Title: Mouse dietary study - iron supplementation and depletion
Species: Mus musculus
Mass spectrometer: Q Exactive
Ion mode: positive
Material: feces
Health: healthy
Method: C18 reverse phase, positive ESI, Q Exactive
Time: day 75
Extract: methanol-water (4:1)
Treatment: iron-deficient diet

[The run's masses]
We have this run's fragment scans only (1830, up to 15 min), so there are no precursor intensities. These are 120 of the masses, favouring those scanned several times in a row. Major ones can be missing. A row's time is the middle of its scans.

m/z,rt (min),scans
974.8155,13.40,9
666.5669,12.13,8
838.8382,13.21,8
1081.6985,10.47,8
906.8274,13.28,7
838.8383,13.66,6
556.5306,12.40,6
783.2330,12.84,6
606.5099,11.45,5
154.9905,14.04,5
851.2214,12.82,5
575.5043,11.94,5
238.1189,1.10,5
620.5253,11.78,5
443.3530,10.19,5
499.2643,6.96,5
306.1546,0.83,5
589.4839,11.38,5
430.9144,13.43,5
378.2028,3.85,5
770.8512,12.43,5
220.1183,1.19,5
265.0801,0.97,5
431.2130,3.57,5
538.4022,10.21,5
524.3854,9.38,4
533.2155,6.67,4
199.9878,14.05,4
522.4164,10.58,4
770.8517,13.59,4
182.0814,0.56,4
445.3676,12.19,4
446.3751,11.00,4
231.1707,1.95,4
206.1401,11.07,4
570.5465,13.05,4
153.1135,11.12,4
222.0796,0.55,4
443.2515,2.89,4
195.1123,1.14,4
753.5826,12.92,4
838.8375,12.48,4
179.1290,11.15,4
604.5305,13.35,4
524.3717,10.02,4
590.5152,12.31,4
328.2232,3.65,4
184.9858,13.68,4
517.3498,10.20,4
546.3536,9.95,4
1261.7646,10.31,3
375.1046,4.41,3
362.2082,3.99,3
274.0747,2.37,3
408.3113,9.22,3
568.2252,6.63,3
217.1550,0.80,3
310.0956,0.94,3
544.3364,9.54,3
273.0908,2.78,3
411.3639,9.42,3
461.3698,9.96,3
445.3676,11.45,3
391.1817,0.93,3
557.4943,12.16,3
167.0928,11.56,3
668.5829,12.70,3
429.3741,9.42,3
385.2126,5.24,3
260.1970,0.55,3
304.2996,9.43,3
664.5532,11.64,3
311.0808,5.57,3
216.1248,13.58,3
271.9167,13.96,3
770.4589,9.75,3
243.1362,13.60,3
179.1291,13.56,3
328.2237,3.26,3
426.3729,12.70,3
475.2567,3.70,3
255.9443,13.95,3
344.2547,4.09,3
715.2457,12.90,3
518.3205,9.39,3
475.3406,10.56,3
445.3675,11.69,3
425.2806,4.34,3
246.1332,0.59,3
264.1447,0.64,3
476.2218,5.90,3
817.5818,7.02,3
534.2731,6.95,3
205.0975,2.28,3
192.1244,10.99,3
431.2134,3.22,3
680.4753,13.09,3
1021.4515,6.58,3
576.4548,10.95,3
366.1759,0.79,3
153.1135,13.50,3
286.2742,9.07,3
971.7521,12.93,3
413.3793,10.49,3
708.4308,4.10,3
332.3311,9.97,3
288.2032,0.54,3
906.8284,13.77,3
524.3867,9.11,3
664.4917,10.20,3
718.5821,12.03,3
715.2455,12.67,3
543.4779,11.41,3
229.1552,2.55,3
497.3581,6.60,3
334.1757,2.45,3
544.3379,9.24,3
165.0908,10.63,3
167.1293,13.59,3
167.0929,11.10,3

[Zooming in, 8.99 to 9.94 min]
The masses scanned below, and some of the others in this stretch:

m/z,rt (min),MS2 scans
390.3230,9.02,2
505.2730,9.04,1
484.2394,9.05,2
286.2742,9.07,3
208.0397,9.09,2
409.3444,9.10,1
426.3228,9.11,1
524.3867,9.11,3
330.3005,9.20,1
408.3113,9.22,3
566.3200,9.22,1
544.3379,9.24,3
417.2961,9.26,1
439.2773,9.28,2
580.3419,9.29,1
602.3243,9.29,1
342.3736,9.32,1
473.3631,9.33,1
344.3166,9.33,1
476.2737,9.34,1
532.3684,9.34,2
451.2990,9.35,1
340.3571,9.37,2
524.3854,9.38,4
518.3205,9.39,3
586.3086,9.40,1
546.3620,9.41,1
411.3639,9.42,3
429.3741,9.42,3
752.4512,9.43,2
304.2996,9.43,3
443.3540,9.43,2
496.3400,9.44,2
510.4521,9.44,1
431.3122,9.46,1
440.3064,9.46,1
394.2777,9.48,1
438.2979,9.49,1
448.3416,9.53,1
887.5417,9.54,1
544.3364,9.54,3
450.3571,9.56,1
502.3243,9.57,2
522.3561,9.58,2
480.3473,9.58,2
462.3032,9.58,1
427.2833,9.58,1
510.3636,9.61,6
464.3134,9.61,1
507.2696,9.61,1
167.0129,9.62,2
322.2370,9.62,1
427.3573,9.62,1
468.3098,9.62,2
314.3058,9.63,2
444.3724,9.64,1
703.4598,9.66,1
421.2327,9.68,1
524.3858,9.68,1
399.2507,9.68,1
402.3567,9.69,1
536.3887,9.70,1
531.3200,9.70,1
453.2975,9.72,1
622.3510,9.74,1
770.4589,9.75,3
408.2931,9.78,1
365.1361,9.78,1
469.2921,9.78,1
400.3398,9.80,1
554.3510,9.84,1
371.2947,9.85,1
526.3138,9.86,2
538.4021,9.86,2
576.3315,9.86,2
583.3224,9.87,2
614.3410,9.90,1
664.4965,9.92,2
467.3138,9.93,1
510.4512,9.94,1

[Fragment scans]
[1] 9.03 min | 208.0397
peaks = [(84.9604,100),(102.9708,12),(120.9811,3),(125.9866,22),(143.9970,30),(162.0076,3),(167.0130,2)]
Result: Likely calcium adduct ion: CaC7H10N3O2+.

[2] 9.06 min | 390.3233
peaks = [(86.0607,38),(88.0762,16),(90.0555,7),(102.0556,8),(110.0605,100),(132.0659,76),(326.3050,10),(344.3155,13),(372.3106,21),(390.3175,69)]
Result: Formula candidates: C21H44NO5+ 0.84. Top candidate: [M+H]+ of C21H43NO5. Under C21H44NO5+: peaks explained: 372.3106 C21H42NO4+, 344.3155 C20H42NO3+, 326.3050 C20H40NO2+, 132.0659 C5H10NO3+, 110.0605 C6H8NO+, 102.0556 C4H8NO2+, 90.0555 C3H8NO2+, 88.0762 C4H10NO+, 86.0607 C4H8NO+. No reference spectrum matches.

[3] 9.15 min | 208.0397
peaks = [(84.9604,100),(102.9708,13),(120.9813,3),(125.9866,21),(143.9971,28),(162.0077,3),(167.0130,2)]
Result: Likely calcium adduct ion: CaC7H10N3O2+.

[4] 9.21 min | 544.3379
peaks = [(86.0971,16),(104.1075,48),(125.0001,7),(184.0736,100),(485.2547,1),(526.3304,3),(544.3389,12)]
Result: [M+H]+ of LPC 20:4, C28H50NO7P (rule-based lipid annotation).
Peak formulas, by exact mass:
  544.3389: C28H51NO7P+ (precursor)
  184.0736: C5H15NO4P+
  125.0001: C2H6O4P+
  104.1075: C5H14NO+
  86.0971: C5H12N+

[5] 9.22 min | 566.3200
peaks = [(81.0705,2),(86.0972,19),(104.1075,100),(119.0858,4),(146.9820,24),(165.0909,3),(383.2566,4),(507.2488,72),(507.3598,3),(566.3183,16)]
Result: Appears at about the same time as scan 4, and together they fit one molecule, C28H50NO7P, as [M+H]+ there and [M+Na]+ here. A weak lead: LPC 20:4, C28H50NO7P, [M+Na]+.
Peak formulas, by exact mass:
  566.3183: C28H50NNaO7P+ (precursor)
  507.2488: C25H41NaO7P+
  146.9820: C2H5NaO4P+
  104.1075: C5H14NO+
  86.0972: C5H12N+

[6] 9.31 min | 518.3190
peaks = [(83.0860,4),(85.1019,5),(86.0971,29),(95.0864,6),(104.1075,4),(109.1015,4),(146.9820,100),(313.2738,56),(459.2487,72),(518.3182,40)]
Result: A weak lead: LPC 16:0, C24H50NO7P, [M+Na]+.
Peak formulas, by exact mass:
  518.3182: C24H50NNaO7P+ (precursor)
  459.2487: C21H41NaO7P+
  313.2738: C19H37O3+
  146.9820: C2H5NaO4P+
  109.1015: C8H13+
  104.1075: C5H14NO+
  95.0864: C7H11+
  86.0971: C5H12N+
  85.1019: C6H13+

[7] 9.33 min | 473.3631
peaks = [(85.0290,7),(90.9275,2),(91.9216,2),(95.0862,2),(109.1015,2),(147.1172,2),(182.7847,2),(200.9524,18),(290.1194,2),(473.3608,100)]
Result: Likely formula C30H48O4 ([M+H]+, ion C30H49O4+).

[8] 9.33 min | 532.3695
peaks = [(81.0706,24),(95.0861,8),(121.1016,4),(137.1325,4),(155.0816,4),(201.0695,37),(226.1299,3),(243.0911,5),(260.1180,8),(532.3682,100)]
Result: Likely formula C29H49N5O2S ([M+H]+, ion C29H50N5O2S+).
Possible structures for C29H49N5O2S [M+H]+ (probability):
  CC(C)=CCCC(C)=CCCC(C)=CCCC(C)=CCSCC1NC(=O)C(CCCN=C(N)N)NC1=O (in silico): 0.10
  something else: 0.90
Peak formulas, by exact mass:
  532.3682: C29H50N5O2S+ (precursor)
  243.0911: C9H15N4O2S+
  226.1299: C9H16N5O2+
  155.0816: C7H11N2O2+
  137.1325: C10H17+
  121.1016: C9H13+
  95.0861: C7H11+
  81.0706: C6H9+

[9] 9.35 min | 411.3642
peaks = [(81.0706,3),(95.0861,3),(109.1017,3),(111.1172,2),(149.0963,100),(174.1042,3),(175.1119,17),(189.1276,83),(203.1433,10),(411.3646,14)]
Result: [M+H]+ of C29H46O; a weak lead is CC(C)=CCCC(C)CCCC(C)=CCCC1(C)CCc2cc(C)c(C)c(C)c2O1 or something close to it. Class: Prenol lipids.
Possible structures (probability):
  CC(C)=CCCC(C)CCCC(C)=CCCC1(C)CCc2cc(C)c(C)c(C)c2O1 as [M+H]+: 0.09
  CC(C)=CCCC(C)CCCC(C)CCCC1(C)CCc2c(C)c(O)c(C)c(C)c2O1 as [M+H-H2O]+: 0.06
  CC(C)=CCCC(C)CCCC(C)=CCCC1(C)CCc2c(C)cc(C)c(C)c2O1 as [M+H]+ (in silico): 0.03
  something else: 0.82
Peak formulas, by exact mass:
  411.3646: C29H47O+ (precursor)
  203.1433: C14H19O+
  189.1276: C13H17O+
  175.1119: C12H15O+
  149.0963: C10H13O+

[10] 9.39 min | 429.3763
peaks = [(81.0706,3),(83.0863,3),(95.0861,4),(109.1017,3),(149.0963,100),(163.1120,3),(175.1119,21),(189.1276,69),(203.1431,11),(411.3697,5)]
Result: By mass alone: 149.0963 C10H13O+. Formula candidates: C26H53O2S+ 0.73. Top candidate: [M+H]+ of C26H52O2S. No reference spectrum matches.

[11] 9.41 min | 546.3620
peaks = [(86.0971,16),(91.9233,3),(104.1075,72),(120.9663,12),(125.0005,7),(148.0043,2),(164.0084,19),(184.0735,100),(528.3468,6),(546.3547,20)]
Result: By mass alone: 104.1075 C5H14NO+, 86.0971 C5H12N+. Commonly read as 104.1075 (choline), though other structures fit. Formula candidates: C26H53NNaO9+ 0.32. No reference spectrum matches.

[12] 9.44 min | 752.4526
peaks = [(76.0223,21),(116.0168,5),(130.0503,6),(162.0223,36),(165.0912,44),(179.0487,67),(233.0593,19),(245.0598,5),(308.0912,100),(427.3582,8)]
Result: Likely formula C39H65N3O9S ([M+H]+, ion C39H66N3O9S+).
Peak formulas, by exact mass:
  427.3582: C29H47O2+
  165.0912: C10H13O2+
  162.0223: C5H8NO3S+
  130.0503: C5H8NO3+
  116.0168: C4H6NOS+
  76.0223: C2H6NS+

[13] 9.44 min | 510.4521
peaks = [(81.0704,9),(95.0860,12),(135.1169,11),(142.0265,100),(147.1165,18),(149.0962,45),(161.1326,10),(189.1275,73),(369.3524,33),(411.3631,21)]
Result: By mass alone: 161.1326 C12H17+, 149.0962 C10H13O+, 147.1165 C11H15+, 135.1169 C10H15+, 95.0860 C7H11+, 81.0704 C6H9+. No formula scored well. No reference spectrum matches.

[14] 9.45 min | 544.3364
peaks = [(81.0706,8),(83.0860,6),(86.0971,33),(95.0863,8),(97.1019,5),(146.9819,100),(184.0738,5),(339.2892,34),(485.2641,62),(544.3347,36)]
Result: Probably LPC 18:1, C26H52NO7P, as [M+Na]+.
Peak formulas, by exact mass:
  544.3347: C26H52NNaO7P+ (precursor)
  485.2641: C23H43NaO7P+
  339.2892: C21H39O3+
  146.9819: C2H5NaO4P+
  97.1019: C7H13+
  95.0863: C7H11+
  86.0971: C5H12N+
  83.0860: C6H11+
  81.0706: C6H9+

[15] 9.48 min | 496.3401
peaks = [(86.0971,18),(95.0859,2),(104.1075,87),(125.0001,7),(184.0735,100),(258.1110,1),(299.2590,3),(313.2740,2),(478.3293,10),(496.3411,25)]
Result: Comes out with scan 6, and together they fit one molecule, C24H50NO7P, as [M+Na]+ there and [M+H]+ here. lysophosphatidylcholine; LPC 16:0; C24H50NO7P; [M+H]+.
Peak formulas, by exact mass:
  496.3411: C24H51NO7P+ (precursor)
  478.3293: C24H49NO6P+
  184.0735: C5H15NO4P+
  125.0001: C2H6O4P+
  104.1075: C5H14NO+
  86.0971: C5H12N+

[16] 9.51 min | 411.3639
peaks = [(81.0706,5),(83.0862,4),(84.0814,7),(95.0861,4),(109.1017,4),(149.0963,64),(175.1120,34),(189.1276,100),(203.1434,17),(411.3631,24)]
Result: [M+H]+ of C29H46O; a weak lead is CC(C)=CCCC(C)CCCC(C)=CCCC1(C)CCc2cc(C)c(C)c(C)c2O1 or something close to it.
Possible structures (probability):
  CC(C)=CCCC(C)CCCC(C)=CCCC1(C)CCc2cc(C)c(C)c(C)c2O1 as [M+H]+: 0.09
  CC(C)=CCCC(C)CCCC(C)CCCC1(C)CCc2c(C)c(O)c(C)c(C)c2O1 as [M+H-H2O]+: 0.06
  CC(C)=CCCC(C)CCCC(C)=CCCC1(C)CCc2c(C)cc(C)c(C)c2O1 as [M+H]+ (in silico): 0.03
  something else: 0.82
Peak formulas, by exact mass:
  411.3631: C29H47O+ (precursor)
  203.1434: C14H19O+
  189.1276: C13H17O+
  175.1120: C12H15O+
  149.0963: C10H13O+
  95.0861: C7H11+
  83.0862: C6H11+
  81.0706: C6H9+

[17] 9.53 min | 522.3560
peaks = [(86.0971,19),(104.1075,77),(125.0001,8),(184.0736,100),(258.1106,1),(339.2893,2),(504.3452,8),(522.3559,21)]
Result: Elutes with scan 14, and the two masses fit one molecule, C26H52NO7P, as [M+Na]+ there and [M+H]+ here. Fragments are those of a lysophosphatidylcholine. Mass fits LPC 18:1, C26H52NO7P, as [M+H]+. Double-bond position and branching are not determined.
Peak formulas, by exact mass:
  522.3559: C26H53NO7P+ (precursor)
  504.3452: C26H51NO6P+
  184.0736: C5H15NO4P+
  125.0001: C2H6O4P+
  104.1075: C5H14NO+
  86.0971: C5H12N+

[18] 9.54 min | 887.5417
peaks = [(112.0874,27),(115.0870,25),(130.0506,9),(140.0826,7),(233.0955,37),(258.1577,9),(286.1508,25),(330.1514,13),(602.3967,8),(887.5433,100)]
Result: By mass alone: 130.0506 C5H8NO3+, 115.0870 C5H11N2O+, 112.0874 C5H10N3+. No formula scored well. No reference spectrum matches.

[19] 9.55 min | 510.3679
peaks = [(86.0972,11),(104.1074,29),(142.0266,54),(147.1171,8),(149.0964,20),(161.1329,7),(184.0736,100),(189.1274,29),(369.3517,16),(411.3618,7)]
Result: By mass alone: 161.1329 C12H17+, 149.0964 C10H13O+, 147.1171 C11H15+, 104.1074 C5H14NO+, 86.0972 C5H12N+. Commonly read as 104.1074 (choline), though other structures fit. No formula scored well. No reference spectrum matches.

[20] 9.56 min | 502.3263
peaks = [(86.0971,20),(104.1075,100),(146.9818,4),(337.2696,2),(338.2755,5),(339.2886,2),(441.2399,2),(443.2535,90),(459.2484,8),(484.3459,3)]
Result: Likely formula C24H50NO6P ([M+Na]+, ion C24H50NNaO6P+). Class: Glycerophospholipids.
Peak formulas, by exact mass:
  443.2535: C21H41NaO6P+
  104.1075: C5H14NO+
  86.0971: C5H12N+

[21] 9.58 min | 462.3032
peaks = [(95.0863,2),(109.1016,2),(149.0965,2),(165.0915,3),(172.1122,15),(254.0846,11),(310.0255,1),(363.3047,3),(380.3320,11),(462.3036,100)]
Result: By mass alone: 172.1122 C12H14N+, 149.0965 C10H13O+, 109.1016 C8H13+, 95.0863 C7H11+. Formula candidates: C27H44NO3S+ 0.49. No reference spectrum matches.

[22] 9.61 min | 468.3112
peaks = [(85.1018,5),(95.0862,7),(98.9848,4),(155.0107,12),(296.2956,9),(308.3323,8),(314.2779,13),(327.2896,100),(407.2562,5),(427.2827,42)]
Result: Ion formula C22H47NO7P+; adduct and structure open. Class: Glycerophospholipids.
Peak formulas, by exact mass:
  427.2827: C20H44O7P+
  407.2562: C20H40O6P+
  327.2896: C20H39O3+
  308.3323: C21H42N+
  296.2956: C19H38NO+
  155.0107: C3H8O5P+
  98.9848: H4O4P+
  95.0862: C7H11+
  85.1018: C6H13+

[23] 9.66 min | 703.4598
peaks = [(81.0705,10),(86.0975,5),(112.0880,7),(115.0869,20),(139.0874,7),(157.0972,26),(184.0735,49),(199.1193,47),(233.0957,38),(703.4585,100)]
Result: By mass alone: 157.0972 C7H13N2O2+, 139.0874 C7H11N2O+, 115.0869 C5H11N2O+, 81.0705 C6H9+. No formula scored well. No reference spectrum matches.

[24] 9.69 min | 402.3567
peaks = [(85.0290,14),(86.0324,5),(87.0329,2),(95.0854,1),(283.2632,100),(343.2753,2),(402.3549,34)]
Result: Tentative composition C23H48NO4+.
Peak formulas, by exact mass:
  402.3549: C23H48NO4+ (precursor)
  283.2632: C18H35O2+
  85.0290: C4H5O2+

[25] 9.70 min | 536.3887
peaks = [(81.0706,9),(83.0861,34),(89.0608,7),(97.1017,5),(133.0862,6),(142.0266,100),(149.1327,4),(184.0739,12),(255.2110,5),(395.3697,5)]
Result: Likely formula C31H54NO4P ([M+H]+, ion C31H55NO4P+).
Possible structures for C31H54NO4P [M+H]+ (probability):
  CCC(C=CC(C)C1CCC2C3CC=C4CC(OP(=O)(O)OCCN)CCC4(C)C3CCC12C)C(C)C (in silico): 0.22
  something else: 0.78
Peak formulas, by exact mass:
  395.3697: C29H47+
  255.2110: C19H27+
  184.0739: C5H15NO4P+
  149.1327: C11H17+
  142.0266: C2H9NO4P+
  97.1017: C7H13+
  83.0861: C6H11+
  81.0706: C6H9+

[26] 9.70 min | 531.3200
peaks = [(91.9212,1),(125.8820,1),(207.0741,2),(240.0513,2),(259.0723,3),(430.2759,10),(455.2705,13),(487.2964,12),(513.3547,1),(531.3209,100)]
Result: Formula candidates: C31H44N2NaO4+ 0.12. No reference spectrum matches.

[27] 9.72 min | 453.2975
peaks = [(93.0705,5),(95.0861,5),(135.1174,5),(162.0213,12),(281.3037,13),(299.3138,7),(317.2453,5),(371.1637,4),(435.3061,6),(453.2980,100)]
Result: By mass alone: 135.1174 C10H15+, 95.0861 C7H11+, 93.0705 C7H9+. No formula scored well. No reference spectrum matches.

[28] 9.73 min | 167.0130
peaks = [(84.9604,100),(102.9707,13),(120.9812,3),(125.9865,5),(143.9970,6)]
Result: Likely inorganic or metal-containing ion.

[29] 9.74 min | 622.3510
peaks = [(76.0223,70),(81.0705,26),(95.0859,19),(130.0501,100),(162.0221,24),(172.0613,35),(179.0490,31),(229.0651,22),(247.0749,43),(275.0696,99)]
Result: Likely formula C32H51N3O7S ([M+H]+, ion C32H52N3O7S+).
Possible structures for C32H51N3O7S [M+H]+ (probability):
  CC(=O)NC(CCC(=O)NC(CS)C(=O)NCC(=O)OCC=C(C)CCC=C(C)CCC=C(C)CCC=C(C)C)C(=O)O (in silico): 0.08
  CC(=O)NC(CCC(=O)NC(CSCC=C(C)CCC=C(C)CCC=C(C)CCC=C(C)C)C(=O)NCC(=O)O)C(=O)O (in silico): 0.03
  something else: 0.89
Peak formulas, by exact mass:
  275.0696: C10H15N2O5S+
  172.0613: C7H10NO4+
  162.0221: C5H8NO3S+
  130.0501: C5H8NO3+
  95.0859: C7H11+
  81.0705: C6H9+
  76.0223: C2H6NS+

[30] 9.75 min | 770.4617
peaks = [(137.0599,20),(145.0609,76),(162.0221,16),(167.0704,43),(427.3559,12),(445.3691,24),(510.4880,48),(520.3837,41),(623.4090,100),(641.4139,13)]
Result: By mass alone: 145.0609 C5H9N2O3+. No formula scored well. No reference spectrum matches.

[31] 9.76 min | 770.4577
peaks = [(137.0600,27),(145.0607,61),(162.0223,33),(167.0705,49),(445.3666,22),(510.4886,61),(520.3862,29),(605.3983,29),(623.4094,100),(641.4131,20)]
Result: By mass alone: 145.0607 C5H9N2O3+. No formula scored well. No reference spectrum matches.

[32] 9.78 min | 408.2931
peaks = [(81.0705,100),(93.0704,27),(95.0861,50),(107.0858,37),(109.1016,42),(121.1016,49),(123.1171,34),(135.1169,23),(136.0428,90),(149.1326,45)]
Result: Likely formula C24H41NO2S ([M+H]+, ion C24H42NO2S+). Class: Prenol lipids.
Possible structures for C24H41NO2S [M+H]+ (probability):
  COC(=O)C(N)CSCC=C(C)CCC=C(C)CCC=C(C)CCC=C(C)C: 0.37
  COC(=O)C(CS)NCC=C(C)CCC=C(C)CCC=C(C)CCC=C(C)C: 0.04
  COC(=O)C(N)CSC(C=C(C)CCC=C(C)C)CC=C(C)CCC=C(C)C: 0.03
  something else: 0.56
Peak formulas, by exact mass:
  149.1326: C11H17+
  136.0428: C4H10NO2S+
  135.1169: C10H15+
  123.1171: C9H15+
  121.1016: C9H13+
  109.1016: C8H13+
  107.0858: C8H11+
  95.0861: C7H11+
  93.0704: C7H9+
  81.0705: C6H9+

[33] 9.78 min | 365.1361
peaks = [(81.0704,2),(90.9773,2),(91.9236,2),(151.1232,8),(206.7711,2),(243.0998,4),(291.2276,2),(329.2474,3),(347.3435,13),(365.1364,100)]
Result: By mass alone: 151.1232 C9H15N2+, 81.0704 C6H9+. No formula scored well. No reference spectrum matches.

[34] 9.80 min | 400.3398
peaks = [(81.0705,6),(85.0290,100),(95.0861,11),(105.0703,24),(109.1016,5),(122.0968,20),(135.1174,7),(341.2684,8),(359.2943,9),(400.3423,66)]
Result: By mass alone: 135.1174 C10H15+, 122.0968 C8H12N+, 105.0703 C8H9+, 95.0861 C7H11+, 85.0290 C4H5O2+, 81.0705 C6H9+. No formula scored well. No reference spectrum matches.

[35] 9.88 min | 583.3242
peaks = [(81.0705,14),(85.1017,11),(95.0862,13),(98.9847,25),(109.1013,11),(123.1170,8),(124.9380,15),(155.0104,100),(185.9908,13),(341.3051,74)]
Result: Probably LPI 18:0, C27H53O12P, as [M+H-H2O]+.
Peak formulas, by exact mass:
  341.3051: C21H41O3+
  155.0104: C3H8O5P+
  123.1170: C9H15+
  109.1013: C8H13+
  98.9847: H4O4P+
  95.0862: C7H11+
  85.1017: C6H13+
  81.0705: C6H9+

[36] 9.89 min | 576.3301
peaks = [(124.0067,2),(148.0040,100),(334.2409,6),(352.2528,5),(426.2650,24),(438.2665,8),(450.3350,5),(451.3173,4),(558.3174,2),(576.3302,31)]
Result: Likely formula C30H51NO6S ([M+Na]+, ion C30H51NNaO6S+). Class: Prenol lipids.
Possible structures for C30H51NO6S [M+Na]+ (probability):
  Cc1c(O)cc2c(c1C)OC(C)(CCCC(C)CCCC(C)CCCC(C)C(=O)NCCS(=O)(=O)O)CC2 (in silico): 0.20
  something else: 0.80
Peak formulas, by exact mass:
  576.3302: C30H51NNaO6S+ (precursor)
  450.3350: C28H45NNaO2+
  426.2650: C21H41NNaO4S+
  352.2528: C17H38NO4S+
  334.2409: C17H36NO3S+

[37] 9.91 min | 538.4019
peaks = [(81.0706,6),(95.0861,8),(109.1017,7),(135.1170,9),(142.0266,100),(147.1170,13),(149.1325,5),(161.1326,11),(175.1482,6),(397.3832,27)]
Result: [M+H]+ of C31H56NO4P; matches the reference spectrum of CCC(CCC(C)C1CCC2C3CC=C4CC(OP(=O)(O)OCCN)CCC4(C)C3CCC12C)C(C)C. Stereochemistry is not determined.
Peak formulas, by exact mass:
  397.3832: C29H49+
  175.1482: C13H19+
  161.1326: C12H17+
  149.1325: C11H17+
  147.1170: C11H15+
  142.0266: C2H9NO4P+
  135.1170: C10H15+
  109.1017: C8H13+
  95.0861: C7H11+
  81.0706: C6H9+

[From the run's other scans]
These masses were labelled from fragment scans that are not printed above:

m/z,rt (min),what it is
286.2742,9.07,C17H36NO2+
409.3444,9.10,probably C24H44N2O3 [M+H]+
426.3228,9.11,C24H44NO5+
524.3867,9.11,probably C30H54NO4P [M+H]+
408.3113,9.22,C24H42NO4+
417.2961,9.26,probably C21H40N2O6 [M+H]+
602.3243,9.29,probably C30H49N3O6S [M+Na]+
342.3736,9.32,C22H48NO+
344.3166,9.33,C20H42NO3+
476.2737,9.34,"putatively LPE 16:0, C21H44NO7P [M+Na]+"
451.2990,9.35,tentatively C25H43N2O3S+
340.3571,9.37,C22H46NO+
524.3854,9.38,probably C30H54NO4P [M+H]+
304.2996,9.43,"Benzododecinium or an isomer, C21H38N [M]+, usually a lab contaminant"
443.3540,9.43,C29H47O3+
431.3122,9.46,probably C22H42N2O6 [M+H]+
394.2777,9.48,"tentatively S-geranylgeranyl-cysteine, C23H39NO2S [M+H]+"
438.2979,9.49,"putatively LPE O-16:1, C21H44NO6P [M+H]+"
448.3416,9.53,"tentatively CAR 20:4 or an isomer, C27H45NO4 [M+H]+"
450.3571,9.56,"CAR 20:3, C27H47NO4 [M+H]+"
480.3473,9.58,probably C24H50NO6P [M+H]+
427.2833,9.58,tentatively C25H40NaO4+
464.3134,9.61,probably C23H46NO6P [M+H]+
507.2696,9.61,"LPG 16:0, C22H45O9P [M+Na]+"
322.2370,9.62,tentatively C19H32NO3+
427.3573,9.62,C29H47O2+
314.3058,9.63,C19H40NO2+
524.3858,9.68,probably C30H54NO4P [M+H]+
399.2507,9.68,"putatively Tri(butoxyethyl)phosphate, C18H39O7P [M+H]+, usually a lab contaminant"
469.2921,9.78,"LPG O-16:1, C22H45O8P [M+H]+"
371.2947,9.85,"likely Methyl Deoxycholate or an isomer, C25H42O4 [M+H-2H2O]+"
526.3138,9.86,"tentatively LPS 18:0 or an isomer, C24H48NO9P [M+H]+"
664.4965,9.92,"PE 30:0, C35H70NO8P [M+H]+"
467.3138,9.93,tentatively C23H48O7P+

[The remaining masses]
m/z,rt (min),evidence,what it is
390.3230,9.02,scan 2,unknown
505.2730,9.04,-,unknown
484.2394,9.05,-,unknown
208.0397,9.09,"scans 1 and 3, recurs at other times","probably a calcium adduct ion (perhaps background, or a peak's tail)"
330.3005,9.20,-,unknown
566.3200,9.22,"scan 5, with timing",probably [M+Na]+ of the molecule that gives 544.3379 (LPC 20:4)
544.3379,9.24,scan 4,"LPC 20:4, C28H50NO7P [M+H]+"
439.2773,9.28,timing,probably [M+Na]+ of the molecule that gives 417.2961 (C21H40N2O6)
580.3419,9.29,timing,probably [M+H]+ of the molecule that gives 602.3243 (C30H49N3O6S)
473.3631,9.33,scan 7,probably C30H48O4 [M+H]+
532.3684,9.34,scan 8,probably C29H49N5O2S [M+H]+
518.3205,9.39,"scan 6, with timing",probably [M+Na]+ of the molecule that gives 496.3400 (LPC 16:0)
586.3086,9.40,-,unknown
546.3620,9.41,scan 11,unknown
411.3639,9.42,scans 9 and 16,"tentatively CC(C)=CCCC(C)CCCC(C)=CCCC1(C)CCc2cc(C)c(C)c(C)c2O1 or an isomer, C29H46O [M+H]+"
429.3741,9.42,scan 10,unknown
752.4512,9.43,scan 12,probably C39H65N3O9S [M+H]+
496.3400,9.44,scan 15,"LPC 16:0, C24H50NO7P [M+H]+"
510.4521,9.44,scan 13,unknown
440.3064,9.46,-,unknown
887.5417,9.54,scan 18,unknown
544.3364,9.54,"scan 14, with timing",probably [M+Na]+ of the molecule that gives 522.3561 (LPC 18:1)
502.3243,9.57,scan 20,probably C24H50NO6P [M+Na]+
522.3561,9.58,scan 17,"LPC 18:1, C26H52NO7P [M+H]+"
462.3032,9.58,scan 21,unknown
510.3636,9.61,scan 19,unknown
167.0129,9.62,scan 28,probably an inorganic or metal-containing ion
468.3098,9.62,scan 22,C22H47NO7P+
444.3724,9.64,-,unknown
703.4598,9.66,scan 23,unknown
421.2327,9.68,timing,"probably [M+Na]+ of the molecule that gives 399.2507 (putatively Tri(butoxyethyl)phosphate), usually a lab contaminant"
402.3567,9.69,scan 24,tentatively C23H48NO4+
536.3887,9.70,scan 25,probably C31H54NO4P [M+H]+
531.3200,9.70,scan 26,unknown
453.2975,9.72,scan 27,unknown
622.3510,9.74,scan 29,probably C32H51N3O7S [M+H]+
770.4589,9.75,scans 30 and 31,unknown
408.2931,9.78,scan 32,probably C24H41NO2S [M+H]+
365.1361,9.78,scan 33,unknown
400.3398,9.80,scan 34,unknown
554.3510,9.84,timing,probably [M+H]+ of the molecule that gives 576.3315 (C30H51NO6S)
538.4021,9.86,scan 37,"putatively CCC(CCC(C)C1CCC2C3CC=C4CC(OP(=O)(O)OCCN)CCC4(C)C3CCC12C)C(C)C, C31H56NO4P [M+H]+"
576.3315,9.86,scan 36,probably C30H51NO6S [M+Na]+
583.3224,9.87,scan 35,"likely LPI 18:0, C27H53O12P [M+H-H2O]+"
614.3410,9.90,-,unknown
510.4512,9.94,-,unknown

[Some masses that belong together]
- At 9.24 min, 2 masses probably come from one molecule, LPC 20:4 (C28H50NO7P): 544.3379 [M+H]+ and 566.3200 [M+Na]+.
- At 9.26 min, 2 masses probably come from one molecule, C21H40N2O6: 417.2961 [M+H]+ and 439.2773 [M+Na]+.
- At 9.29 min, 2 masses probably come from one molecule, C30H49N3O6S: 602.3243 [M+Na]+ and 580.3419 [M+H]+.
- At 9.44 min, 2 masses probably come from one molecule, LPC 16:0 (C24H50NO7P): 496.3400 [M+H]+ and 518.3205 [M+Na]+.
- At 9.58 min, 2 masses probably come from one molecule, LPC 18:1 (C26H52NO7P): 522.3561 [M+H]+ and 544.3364 [M+Na]+.
- At 9.68 min, 2 masses probably come from one molecule, putatively Tri(butoxyethyl)phosphate (C18H39O7P), usually a lab contaminant: 399.2507 [M+H]+ and 421.2327 [M+Na]+.
- At 9.86 min, 2 masses probably come from one molecule, C30H51NO6S: 576.3315 [M+Na]+ and 554.3510 [M+H]+.